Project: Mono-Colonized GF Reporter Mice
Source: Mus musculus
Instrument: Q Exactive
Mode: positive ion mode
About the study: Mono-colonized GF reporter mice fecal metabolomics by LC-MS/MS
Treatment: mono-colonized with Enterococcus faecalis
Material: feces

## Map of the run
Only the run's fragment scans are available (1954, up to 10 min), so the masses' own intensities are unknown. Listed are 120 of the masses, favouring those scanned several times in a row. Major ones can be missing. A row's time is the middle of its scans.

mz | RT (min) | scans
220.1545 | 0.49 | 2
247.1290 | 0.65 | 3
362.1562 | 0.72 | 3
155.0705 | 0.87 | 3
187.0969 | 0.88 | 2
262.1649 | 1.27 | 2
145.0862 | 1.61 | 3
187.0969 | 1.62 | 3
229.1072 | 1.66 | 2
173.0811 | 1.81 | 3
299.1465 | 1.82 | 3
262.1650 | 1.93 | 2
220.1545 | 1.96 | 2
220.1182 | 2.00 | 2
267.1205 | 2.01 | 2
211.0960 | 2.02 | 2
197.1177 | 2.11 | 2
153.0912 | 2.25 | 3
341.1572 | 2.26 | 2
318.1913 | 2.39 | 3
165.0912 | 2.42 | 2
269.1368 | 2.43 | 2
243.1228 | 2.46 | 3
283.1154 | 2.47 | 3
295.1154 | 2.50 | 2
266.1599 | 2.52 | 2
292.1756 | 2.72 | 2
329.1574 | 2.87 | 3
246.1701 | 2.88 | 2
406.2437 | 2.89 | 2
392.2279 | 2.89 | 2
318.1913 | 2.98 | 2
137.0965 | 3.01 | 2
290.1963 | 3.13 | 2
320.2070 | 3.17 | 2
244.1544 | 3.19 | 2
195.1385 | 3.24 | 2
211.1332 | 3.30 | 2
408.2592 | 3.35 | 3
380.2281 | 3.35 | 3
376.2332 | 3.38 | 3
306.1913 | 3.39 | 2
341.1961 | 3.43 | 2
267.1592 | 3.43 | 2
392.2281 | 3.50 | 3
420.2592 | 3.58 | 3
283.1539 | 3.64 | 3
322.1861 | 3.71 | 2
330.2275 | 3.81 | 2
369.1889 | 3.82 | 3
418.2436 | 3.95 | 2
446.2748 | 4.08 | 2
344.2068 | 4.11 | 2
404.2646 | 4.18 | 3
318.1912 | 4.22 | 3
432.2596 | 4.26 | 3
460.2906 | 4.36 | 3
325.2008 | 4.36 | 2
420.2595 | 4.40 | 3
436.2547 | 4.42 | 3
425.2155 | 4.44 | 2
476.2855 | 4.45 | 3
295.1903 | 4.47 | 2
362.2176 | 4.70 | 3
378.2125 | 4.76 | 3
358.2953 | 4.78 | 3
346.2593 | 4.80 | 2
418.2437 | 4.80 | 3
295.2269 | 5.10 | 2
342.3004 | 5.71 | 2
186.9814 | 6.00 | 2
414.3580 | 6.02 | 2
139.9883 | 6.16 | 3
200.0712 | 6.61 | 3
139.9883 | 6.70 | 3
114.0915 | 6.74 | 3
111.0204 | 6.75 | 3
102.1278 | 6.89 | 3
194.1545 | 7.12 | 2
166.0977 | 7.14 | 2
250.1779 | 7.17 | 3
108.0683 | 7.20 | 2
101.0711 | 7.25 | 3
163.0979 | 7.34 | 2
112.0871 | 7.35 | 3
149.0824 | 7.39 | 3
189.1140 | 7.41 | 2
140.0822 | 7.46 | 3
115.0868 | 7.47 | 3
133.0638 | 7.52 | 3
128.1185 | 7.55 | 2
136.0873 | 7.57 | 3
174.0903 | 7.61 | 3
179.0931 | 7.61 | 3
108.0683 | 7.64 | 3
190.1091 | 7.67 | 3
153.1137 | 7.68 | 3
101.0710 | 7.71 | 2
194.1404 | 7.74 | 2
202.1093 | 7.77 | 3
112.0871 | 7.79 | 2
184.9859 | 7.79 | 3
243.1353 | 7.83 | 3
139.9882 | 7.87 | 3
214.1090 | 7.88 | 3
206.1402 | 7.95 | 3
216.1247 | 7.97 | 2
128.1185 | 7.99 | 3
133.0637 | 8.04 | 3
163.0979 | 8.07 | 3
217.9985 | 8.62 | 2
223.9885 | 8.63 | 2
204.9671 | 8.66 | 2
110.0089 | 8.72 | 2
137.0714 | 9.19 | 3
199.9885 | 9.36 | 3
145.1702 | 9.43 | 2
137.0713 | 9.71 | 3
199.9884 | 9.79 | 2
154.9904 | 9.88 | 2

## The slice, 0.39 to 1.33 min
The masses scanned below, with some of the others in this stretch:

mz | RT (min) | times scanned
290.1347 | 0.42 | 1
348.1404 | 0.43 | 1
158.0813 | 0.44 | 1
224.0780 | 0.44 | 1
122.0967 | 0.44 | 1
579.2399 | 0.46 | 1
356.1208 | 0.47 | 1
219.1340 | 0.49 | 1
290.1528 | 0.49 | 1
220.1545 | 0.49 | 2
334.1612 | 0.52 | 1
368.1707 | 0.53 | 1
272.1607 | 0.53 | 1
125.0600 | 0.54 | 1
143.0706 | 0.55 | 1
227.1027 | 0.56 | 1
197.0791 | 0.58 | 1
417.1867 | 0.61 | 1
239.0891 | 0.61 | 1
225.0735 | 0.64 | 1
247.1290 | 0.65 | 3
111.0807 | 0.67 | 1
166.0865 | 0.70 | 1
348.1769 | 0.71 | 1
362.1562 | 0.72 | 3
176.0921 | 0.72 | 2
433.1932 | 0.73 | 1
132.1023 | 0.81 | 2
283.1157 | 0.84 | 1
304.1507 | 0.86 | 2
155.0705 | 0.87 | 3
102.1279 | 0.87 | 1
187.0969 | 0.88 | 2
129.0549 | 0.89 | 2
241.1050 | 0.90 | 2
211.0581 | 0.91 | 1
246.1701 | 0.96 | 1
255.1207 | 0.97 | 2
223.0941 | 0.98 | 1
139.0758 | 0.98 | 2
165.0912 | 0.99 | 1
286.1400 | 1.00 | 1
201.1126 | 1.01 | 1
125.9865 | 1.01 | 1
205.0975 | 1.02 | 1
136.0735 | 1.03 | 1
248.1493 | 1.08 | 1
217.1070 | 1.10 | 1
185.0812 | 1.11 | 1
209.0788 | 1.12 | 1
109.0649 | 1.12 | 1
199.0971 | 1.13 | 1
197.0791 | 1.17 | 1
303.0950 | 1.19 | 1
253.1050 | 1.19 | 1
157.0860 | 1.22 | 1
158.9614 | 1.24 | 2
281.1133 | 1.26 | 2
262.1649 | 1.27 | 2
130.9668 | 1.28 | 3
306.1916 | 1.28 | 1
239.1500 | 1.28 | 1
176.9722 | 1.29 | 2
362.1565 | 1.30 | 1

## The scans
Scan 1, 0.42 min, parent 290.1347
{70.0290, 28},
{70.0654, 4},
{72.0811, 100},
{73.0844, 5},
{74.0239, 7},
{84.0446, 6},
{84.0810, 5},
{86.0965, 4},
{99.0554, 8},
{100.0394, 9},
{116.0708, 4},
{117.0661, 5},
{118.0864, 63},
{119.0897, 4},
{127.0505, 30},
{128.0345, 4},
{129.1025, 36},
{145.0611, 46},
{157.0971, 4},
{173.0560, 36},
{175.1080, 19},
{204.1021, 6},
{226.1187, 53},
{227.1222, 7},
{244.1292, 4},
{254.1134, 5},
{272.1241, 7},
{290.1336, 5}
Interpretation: Ion C11H20N3O6+, likely [M+H]+ of C11H19N3O6; structure open.
Ranked candidates for C11H19N3O6 [M+H]+:
- Asp-Gly-Val, CC(C)C(NC(=O)CNC(=O)C(N)CC(=O)O)C(=O)O 14%
- CC(C)C(NC(=O)CNC(=O)CC(N)C(=O)O)C(=O)O (in silico) 4%
- something else 82%
Peaks:
- 70.0290 C3H4NO+
- 72.0811 C4H10N+
- 74.0239 C2H4NO2+
- 84.0446 C4H6NO+
- 84.0810 C5H10N+
- 86.0965 C5H12N+
- 99.0554 C4H7N2O+
- 100.0394 C4H6NO2+
- 117.0661 C4H9N2O2+
- 118.0864 C5H12NO2+
- 127.0505 C5H7N2O2+
- 129.1025 C6H13N2O+
- 145.0611 C5H9N2O3+
- 173.0560 C6H9N2O4+
- 175.1080 C7H15N2O3+
- 226.1187 C10H16N3O3+ (CH2O2 + H2O lost)
- 244.1292 C10H18N3O4+ (CH2O2 lost)
- 254.1134 C11H16N3O4+ (2 H2O lost)
- 272.1241 C11H18N3O5+ (H2O lost)
- 290.1336 C11H20N3O6+ precursor

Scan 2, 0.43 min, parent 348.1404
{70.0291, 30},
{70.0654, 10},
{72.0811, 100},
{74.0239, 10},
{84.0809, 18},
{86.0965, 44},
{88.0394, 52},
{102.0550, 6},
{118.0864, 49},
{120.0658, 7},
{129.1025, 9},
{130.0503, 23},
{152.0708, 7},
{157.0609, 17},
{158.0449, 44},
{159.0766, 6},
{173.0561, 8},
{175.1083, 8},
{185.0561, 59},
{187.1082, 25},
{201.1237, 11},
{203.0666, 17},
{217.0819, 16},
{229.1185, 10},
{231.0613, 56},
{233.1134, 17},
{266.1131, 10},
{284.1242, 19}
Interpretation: Ion C13H22N3O8+, likely [M+H]+ of C13H21N3O8; structure open.
Ranked candidates for C13H21N3O8 [M+H]+:
- Asp-Asp-Val, CC(C)C(NC(=O)C(CC(=O)O)NC(=O)C(N)CC(=O)O)C(=O)O 47%
- something else 53%
Peaks:
- 70.0291 C3H4NO+
- 70.0654 C4H8N+
- 72.0811 C4H10N+
- 74.0239 C2H4NO2+
- 84.0809 C5H10N+
- 86.0965 C5H12N+
- 88.0394 C3H6NO2+
- 102.0550 C4H8NO2+
- 118.0864 C5H12NO2+
- 120.0658 C4H10NO3+
- 129.1025 C6H13N2O+
- 130.0503 C5H8NO3+
- 152.0708 C8H10NO2+
- 157.0609 C6H9N2O3+
- 158.0449 C6H8NO4+
- 159.0766 C6H11N2O3+
- 173.0561 C6H9N2O4+
- 175.1083 C7H15N2O3+
- 185.0561 C7H9N2O4+
- 187.1082 C8H15N2O3+
- 201.1237 C9H17N2O3+
- 203.0666 C7H11N2O5+
- 217.0819 C8H13N2O5+
- 229.1185 C10H17N2O4+
- 231.0613 C8H11N2O6+
- 233.1134 C9H17N2O5+
- 266.1131 C12H16N3O4+
- 284.1242 C12H18N3O5+ (CH2O2 + H2O lost)

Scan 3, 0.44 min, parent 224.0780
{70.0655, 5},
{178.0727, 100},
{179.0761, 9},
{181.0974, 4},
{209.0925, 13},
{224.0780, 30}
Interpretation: The ion is C8H10N5O3+.
Peaks:
- 70.0655 C4H8N+
- 178.0727 C7H8N5O+ (CH2O2 lost)
- 224.0780 C8H10N5O3+ precursor

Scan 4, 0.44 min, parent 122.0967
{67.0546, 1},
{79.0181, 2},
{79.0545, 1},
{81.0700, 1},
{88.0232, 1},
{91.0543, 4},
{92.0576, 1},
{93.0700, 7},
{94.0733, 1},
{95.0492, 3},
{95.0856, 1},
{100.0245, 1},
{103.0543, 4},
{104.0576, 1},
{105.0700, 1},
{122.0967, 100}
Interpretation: The ion is C8H12N+.
Peaks:
- 67.0546 C5H7+ (C3H5N lost)
- 79.0545 C6H7+ (C2H5N lost)
- 81.0700 C6H9+ (C2H3N lost)
- 91.0543 C7H7+ (CH5N lost)
- 93.0700 C7H9+ (CH3N lost)
- 95.0856 C7H11+ (HCN lost)
- 105.0700 C8H9+ (NH3 lost)
- 122.0967 C8H12N+ precursor

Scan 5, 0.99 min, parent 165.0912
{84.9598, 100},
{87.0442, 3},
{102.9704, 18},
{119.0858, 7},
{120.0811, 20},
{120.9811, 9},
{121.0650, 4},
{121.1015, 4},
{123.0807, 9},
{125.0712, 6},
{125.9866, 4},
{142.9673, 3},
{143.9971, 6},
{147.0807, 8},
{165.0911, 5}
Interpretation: Fragments with one fitting formula: 125.0712 C6H9N2O+, 120.0811 C8H10N+, 119.0858 C9H11+. Often a marker: 120.0811 (phenylalanine immonium); isomers are possible.

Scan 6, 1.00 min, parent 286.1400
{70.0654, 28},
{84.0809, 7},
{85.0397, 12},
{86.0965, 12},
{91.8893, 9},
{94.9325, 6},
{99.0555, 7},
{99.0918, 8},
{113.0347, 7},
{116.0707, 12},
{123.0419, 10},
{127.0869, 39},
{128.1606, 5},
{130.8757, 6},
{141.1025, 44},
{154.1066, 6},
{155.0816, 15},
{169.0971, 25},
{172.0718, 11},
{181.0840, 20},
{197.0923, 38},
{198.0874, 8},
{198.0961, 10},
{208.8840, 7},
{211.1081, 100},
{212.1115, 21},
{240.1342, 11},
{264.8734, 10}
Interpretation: Ion C12H20N3O5+, likely [M+H]+ of C12H19N3O5; structure open. Class: Carboxylic acids and derivatives.
Peaks:
- 70.0654 C4H8N+
- 84.0809 C5H10N+
- 85.0397 C3H5N2O+
- 86.0965 C5H12N+
- 99.0555 C4H7N2O+
- 99.0918 C5H11N2+
- 113.0347 C4H5N2O2+
- 116.0707 C5H10NO2+
- 127.0869 C6H11N2O+
- 141.1025 C7H13N2O+
- 155.0816 C7H11N2O2+
- 169.0971 C8H13N2O2+
- 172.0718 C6H10N3O3+
- 181.0840 C8H11N3O2+•
- 197.0923 C9H13N2O3+ (C3H7NO2 lost)
- 198.0874 C8H12N3O3+ (C4H8O2 lost)
- 211.1081 C10H15N2O3+ (C2H5NO2 lost)
- 240.1342 C11H18N3O3+ (CH2O2 lost)

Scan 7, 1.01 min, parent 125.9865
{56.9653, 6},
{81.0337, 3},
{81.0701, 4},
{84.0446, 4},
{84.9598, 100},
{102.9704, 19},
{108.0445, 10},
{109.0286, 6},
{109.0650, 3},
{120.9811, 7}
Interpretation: Reads as calcium adduct ion (CaC3H4NO2+).

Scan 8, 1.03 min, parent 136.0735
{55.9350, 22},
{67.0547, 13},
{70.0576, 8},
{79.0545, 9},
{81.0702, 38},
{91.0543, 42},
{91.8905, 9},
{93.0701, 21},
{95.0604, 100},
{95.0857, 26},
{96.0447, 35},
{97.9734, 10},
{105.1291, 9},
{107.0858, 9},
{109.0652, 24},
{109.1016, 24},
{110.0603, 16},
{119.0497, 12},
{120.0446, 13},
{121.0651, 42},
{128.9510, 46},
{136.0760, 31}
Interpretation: Ion formula probably C8H10NO+.

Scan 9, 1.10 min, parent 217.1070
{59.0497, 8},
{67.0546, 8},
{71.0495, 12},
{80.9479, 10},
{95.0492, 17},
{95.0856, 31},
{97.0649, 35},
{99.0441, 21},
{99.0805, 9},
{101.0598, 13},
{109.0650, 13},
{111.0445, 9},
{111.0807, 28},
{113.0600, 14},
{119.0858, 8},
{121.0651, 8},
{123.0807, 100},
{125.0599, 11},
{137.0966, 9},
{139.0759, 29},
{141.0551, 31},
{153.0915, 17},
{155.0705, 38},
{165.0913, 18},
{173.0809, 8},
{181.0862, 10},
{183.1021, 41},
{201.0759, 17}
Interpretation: Ion C10H17O5+, likely [M+H]+ of C10H16O5; structure open.
Peaks:
- 59.0497 C3H7O+
- 67.0546 C5H7+
- 71.0495 C4H7O+
- 95.0492 C6H7O+
- 95.0856 C7H11+
- 97.0649 C6H9O+
- 99.0441 C5H7O2+
- 99.0805 C6H11O+
- 101.0598 C5H9O2+
- 109.0650 C7H9O+
- 111.0445 C6H7O2+
- 111.0807 C7H11O+
- 113.0600 C6H9O2+
- 119.0858 C9H11+
- 121.0651 C8H9O+
- 125.0599 C7H9O2+ (C3H8O3 lost)
- 139.0759 C8H11O2+ (C2H6O3 lost)
- 141.0551 C7H9O3+ (C3H8O2 lost)
- 153.0915 C9H13O2+ (CH2O2 + H2O lost)
- 155.0705 C8H11O3+ (C2H6O2 lost)
- 173.0809 C8H13O4+ (C2H4O lost)
- 181.0862 C10H13O3+ (2 H2O lost)
- 201.0759 C9H13O5+ (CH4 lost)

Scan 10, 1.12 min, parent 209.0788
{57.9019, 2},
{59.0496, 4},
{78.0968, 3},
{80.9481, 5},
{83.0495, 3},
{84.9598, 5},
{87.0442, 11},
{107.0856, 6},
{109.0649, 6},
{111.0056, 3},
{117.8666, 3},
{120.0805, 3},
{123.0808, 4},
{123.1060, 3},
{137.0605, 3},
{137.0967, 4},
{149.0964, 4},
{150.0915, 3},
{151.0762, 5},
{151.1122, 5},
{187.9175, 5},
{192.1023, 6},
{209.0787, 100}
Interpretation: Fragments with one fitting formula: 137.0605 C8H9O2+, 107.0856 C8H11+, 87.0442 C4H7O2+, 83.0495 C5H7O+, 59.0496 C3H7O+.

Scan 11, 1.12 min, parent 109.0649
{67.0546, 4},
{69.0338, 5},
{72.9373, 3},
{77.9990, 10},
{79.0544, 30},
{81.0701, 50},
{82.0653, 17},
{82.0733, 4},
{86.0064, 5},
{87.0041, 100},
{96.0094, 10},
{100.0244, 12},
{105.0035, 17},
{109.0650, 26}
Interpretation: The ion is C7H9O+. This ion alone may not settle the call. Much of the strong signal is not assigned to this ion.

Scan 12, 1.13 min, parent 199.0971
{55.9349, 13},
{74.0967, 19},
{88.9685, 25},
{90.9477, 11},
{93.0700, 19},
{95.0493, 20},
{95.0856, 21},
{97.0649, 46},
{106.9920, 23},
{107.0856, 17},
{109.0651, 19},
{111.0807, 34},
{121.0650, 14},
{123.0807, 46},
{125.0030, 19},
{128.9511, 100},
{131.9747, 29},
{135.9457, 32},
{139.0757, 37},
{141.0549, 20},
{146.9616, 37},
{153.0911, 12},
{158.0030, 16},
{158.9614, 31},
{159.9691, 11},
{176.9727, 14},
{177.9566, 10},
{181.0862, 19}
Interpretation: Comes out with scan 9, and together they fit one molecule, C10H16O5, as [M+H]+ there and [M+H-H2O]+ here. The ion is then C10H15O4+.

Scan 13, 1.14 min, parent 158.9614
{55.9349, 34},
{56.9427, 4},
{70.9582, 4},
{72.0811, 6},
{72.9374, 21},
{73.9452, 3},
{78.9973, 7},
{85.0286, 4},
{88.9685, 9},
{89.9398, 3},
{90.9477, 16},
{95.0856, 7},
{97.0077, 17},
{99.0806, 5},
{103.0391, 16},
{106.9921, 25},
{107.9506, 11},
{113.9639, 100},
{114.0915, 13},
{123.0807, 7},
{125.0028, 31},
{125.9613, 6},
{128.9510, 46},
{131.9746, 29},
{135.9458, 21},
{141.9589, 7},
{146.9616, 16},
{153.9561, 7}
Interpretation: Likely salt cluster ion.

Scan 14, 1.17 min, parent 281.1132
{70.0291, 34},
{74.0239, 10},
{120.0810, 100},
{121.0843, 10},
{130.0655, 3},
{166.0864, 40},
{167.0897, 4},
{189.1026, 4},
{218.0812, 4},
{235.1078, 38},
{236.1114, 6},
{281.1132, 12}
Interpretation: Tentatively beta-aspartyl-phenylalanine, NC(CC(=O)NC(Cc1ccccc1)C(=O)O)C(=O)O (C13H16N2O5, [M+H]+).
Ranked candidates for C13H16N2O5 [M+H]+:
- beta-aspartyl-phenylalanine, NC(CC(=O)NC(Cc1ccccc1)C(=O)O)C(=O)O 62%
- Asp-Phe, NC(CC(=O)O)C(=O)NC(Cc1ccccc1)C(=O)O 5%
- something else 33%
Peaks:
- 70.0291 C3H4NO+
- 74.0239 C2H4NO2+
- 120.0810 C8H10N+
- 166.0864 C9H12NO2+
- 189.1026 C11H13N2O+ (C2H4O4 lost)
- 235.1078 C12H15N2O3+ (CH2O2 lost)
- 281.1132 C13H17N2O5+ precursor

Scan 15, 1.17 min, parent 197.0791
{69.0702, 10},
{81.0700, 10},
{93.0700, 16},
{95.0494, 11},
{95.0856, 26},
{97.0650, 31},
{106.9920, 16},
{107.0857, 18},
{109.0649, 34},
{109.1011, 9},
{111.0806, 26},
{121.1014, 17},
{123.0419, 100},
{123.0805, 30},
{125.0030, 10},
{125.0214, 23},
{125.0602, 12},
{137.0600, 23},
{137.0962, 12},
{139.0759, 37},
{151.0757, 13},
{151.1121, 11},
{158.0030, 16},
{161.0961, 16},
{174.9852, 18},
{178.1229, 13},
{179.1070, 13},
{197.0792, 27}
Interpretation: Ion formula probably C8H14NaO4+. The call may need more than this one scan.
Peaks:
- 69.0702 C5H9+
- 81.0700 C6H9+
- 93.0700 C7H9+
- 95.0494 C6H7O+
- 95.0856 C7H11+
- 97.0650 C6H9O+
- 109.0649 C7H9O+
- 111.0806 C7H11O+ (CH3NaO3 lost)
- 123.0419 C5H8NaO2+ (C3H6O2 lost)
- 125.0214 C4H6NaO3+ (C4H8O lost)
- 125.0602 C7H9O2+
- 137.0600 C8H9O2+
- 139.0759 C8H11O2+
- 197.0792 C8H14NaO4+ precursor

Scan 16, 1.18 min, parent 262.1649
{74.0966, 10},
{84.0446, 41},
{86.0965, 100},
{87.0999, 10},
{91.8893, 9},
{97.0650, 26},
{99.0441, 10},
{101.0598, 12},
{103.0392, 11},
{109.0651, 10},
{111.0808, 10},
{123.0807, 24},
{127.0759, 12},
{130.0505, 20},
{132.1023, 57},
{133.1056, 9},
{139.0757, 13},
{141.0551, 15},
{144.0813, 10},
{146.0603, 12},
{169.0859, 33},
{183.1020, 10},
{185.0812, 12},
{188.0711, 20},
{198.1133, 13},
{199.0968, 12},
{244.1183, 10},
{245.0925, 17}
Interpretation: Ion formula probably C12H24NO5+.
Peaks:
- 74.0966 C4H12N+
- 84.0446 C4H6NO+
- 86.0965 C5H12N+
- 97.0650 C6H9O+
- 99.0441 C5H7O2+
- 101.0598 C5H9O2+
- 103.0392 C4H7O3+
- 109.0651 C7H9O+
- 111.0808 C7H11O+
- 127.0759 C7H11O2+
- 130.0505 C5H8NO3+
- 132.1023 C6H14NO2+
- 139.0757 C8H11O2+
- 141.0551 C7H9O3+
- 144.0813 C10H10N+
- 146.0603 C9H8NO+
- 169.0859 C9H13O3+
- 183.1020 C10H15O3+
- 185.0812 C9H13O4+
- 198.1133 C10H16NO3+
- 199.0968 C10H15O4+

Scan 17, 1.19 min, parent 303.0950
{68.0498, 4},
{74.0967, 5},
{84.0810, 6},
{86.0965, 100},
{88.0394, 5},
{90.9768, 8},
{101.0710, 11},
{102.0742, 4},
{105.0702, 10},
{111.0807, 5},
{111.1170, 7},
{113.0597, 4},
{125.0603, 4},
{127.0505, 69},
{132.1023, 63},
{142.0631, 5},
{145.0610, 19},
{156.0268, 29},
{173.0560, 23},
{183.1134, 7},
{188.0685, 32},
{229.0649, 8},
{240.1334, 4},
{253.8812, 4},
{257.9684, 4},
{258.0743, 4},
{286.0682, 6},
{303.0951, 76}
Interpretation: Appears at about the same time as scan 14, and together they fit one molecule, C13H16N2O5, as [M+H]+ there and [M+Na]+ here. Going by this scan only: [M+Na]+ of C13H16N2O5; a weak lead is Asp-Phe, NC(CC(=O)O)C(=O)NC(Cc1ccccc1)C(=O)O or something close to it. Class: Carboxylic acids and derivatives.
Peaks:
- 68.0498 C4H6N+
- 74.0967 C4H12N+
- 84.0810 C5H10N+
- 86.0965 C5H12N+
- 88.0394 C3H6NO2+
- 101.0710 C4H9N2O+
- 105.0702 C8H9+
- 111.0807 C7H11O+
- 125.0603 C7H9O2+
- 127.0505 C5H7N2O2+
- 142.0631 C8H9NNa+
- 145.0610 C5H9N2O3+
- 156.0268 C4H7NNaO4+
- 173.0560 C6H9N2O4+
- 183.1134 C9H15N2O2+
- 188.0685 C9H11NNaO2+
- 286.0682 C13H13NNaO5+ (NH3 lost)
- 303.0951 C13H16N2NaO5+ precursor

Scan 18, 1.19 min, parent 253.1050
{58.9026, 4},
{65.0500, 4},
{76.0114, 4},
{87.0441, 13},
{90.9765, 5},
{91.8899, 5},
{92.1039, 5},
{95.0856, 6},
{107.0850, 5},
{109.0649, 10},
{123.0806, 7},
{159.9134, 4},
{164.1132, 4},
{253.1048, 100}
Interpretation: Ion C11H18NaO5+, likely [M+Na]+ of C11H18O5; structure open. This ion alone may not settle the call.
Peaks:
- 87.0441 C4H7O2+
- 95.0856 C7H11+
- 107.0850 C8H11+
- 109.0649 C7H9O+
- 253.1048 C11H18NaO5+ precursor

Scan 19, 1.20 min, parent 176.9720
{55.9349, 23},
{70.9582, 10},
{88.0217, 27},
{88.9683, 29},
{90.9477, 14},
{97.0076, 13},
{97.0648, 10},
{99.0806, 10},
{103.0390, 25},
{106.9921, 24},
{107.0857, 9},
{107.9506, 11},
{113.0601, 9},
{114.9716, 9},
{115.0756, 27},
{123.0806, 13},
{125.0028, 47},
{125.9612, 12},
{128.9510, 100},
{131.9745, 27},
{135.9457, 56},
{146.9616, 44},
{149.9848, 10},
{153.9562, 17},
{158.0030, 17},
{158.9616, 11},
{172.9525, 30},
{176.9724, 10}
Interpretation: Likely inorganic or metal-containing ion.

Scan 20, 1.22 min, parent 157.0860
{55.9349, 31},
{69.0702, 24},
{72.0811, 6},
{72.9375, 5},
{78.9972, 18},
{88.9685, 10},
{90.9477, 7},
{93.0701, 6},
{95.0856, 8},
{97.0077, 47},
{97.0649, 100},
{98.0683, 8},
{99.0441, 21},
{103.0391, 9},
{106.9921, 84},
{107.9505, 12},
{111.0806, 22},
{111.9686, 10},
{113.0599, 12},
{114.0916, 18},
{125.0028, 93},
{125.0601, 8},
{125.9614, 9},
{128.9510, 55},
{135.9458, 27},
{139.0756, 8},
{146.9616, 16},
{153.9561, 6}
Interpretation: Ion C8H13O3+, likely [M+H]+ of C8H12O3; structure open. Much of the strong signal is not assigned to this ion.

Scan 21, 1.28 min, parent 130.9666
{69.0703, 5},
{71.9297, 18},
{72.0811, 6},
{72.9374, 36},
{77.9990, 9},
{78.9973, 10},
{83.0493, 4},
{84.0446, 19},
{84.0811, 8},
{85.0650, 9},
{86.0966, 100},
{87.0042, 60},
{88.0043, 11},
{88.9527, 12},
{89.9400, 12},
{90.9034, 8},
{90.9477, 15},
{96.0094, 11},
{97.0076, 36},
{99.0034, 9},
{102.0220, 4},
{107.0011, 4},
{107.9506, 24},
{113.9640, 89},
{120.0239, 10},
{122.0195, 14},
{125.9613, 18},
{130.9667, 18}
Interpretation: Reads as iron adduct ion (FeC2H5NO2+).

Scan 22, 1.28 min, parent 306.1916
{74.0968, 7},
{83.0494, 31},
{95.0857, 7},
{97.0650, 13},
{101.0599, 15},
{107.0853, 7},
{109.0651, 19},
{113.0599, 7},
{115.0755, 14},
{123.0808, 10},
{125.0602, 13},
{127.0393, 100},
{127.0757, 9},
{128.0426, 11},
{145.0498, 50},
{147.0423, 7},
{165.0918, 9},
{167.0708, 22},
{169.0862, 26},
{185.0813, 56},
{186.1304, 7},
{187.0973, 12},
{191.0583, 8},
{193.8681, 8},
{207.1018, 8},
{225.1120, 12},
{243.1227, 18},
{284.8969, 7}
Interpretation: Ion C14H28NO6+, likely [M+NH4]+ of C14H24O6; structure open.
Peaks:
- 83.0494 C5H7O+
- 95.0857 C7H11+
- 97.0650 C6H9O+
- 101.0599 C5H9O2+
- 107.0853 C8H11+
- 109.0651 C7H9O+
- 113.0599 C6H9O2+
- 115.0755 C6H11O2+
- 125.0602 C7H9O2+
- 127.0393 C6H7O3+
- 127.0757 C7H11O2+
- 145.0498 C6H9O4+
- 165.0918 C10H13O2+
- 167.0708 C9H11O3+
- 187.0973 C9H15O4+
- 207.1018 C12H15O3+
- 225.1120 C12H17O4+
- 243.1227 C12H19O5+

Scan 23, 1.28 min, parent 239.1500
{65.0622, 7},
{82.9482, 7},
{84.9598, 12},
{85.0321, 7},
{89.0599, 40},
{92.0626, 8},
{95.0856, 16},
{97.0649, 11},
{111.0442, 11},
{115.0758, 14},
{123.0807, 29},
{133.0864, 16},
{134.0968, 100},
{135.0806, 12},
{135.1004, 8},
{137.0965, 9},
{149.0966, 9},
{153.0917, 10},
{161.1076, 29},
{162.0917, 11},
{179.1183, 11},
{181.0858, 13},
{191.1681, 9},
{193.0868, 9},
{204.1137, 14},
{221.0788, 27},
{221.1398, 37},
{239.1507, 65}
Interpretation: Ion formula probably C10H23O6+. A better scan would help confirm this.

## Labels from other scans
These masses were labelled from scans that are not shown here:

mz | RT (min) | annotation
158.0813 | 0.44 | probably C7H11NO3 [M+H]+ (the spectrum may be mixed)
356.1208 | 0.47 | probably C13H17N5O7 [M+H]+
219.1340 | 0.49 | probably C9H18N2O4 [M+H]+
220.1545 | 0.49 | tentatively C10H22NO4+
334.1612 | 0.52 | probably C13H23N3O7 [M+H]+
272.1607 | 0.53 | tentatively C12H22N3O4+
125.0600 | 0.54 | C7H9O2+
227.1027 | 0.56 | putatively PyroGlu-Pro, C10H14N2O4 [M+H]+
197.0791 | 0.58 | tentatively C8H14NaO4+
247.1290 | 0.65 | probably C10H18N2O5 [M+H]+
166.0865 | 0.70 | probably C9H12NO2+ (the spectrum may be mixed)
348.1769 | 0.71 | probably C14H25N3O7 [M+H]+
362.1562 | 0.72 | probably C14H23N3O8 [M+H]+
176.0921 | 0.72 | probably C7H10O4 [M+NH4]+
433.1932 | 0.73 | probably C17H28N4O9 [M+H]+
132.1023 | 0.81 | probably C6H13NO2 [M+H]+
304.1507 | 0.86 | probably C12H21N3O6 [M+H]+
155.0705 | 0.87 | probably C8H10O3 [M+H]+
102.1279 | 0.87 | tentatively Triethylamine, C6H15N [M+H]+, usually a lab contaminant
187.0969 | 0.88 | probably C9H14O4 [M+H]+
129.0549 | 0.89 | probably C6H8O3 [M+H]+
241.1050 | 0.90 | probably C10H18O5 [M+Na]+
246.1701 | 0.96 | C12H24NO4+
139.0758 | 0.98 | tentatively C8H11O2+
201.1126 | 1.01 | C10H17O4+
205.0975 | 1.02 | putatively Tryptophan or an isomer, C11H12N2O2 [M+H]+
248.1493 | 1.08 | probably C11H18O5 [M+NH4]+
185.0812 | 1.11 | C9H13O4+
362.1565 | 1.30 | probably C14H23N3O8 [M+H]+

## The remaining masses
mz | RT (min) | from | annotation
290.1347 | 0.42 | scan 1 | probably C11H19N3O6 [M+H]+
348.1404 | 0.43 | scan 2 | probably C13H21N3O8 [M+H]+
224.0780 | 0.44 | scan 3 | C8H10N5O3+
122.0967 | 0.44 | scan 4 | C8H12N+
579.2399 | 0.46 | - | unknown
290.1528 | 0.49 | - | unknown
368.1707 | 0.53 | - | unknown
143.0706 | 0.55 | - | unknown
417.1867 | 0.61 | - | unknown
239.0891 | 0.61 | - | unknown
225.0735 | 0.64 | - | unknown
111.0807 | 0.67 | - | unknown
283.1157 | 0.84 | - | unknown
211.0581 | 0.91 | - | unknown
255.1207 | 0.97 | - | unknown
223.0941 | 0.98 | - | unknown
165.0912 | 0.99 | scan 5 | unknown
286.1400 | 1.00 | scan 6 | probably C12H19N3O5 [M+H]+
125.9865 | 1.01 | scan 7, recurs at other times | probably a calcium adduct ion (perhaps background, or a peak's tail)
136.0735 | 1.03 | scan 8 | tentatively C8H10NO+
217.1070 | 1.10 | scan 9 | probably C10H16O5 [M+H]+
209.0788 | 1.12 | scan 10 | unknown
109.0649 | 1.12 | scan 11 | probably C7H9O+ (the spectrum may be mixed)
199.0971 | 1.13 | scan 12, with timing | probably [M+H-H2O]+ of the molecule that gives 217.1070 (C10H16O5)
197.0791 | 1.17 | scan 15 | tentatively C8H14NaO4+
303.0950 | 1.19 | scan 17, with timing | tentatively Asp-Phe or an isomer, C13H16N2O5 [M+Na]+, though it may just be [M+Na]+ of the molecule that gives 281.1133 (tentatively beta-aspartyl-phenylalanine)
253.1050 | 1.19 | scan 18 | probably C11H18O5 [M+Na]+
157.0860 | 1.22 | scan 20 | probably C8H12O3 [M+H]+ (the spectrum may be mixed)
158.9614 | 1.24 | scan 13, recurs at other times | probably a salt cluster ion (perhaps background, or a peak's tail)
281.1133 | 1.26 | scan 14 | tentatively beta-aspartyl-phenylalanine, C13H16N2O5 [M+H]+
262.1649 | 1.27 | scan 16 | tentatively C12H24NO5+
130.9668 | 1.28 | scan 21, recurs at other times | probably an iron adduct ion (perhaps background, or a peak's tail)
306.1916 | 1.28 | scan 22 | probably C14H24O6 [M+NH4]+
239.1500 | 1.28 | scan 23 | tentatively C10H23O6+
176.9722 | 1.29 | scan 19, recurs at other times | probably an inorganic or metal-containing ion (perhaps background, or a peak's tail)

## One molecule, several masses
- At 1.10 min, 2 masses probably come from one molecule, C10H16O5: 217.1070 [M+H]+ and 199.0971 [M+H-H2O]+.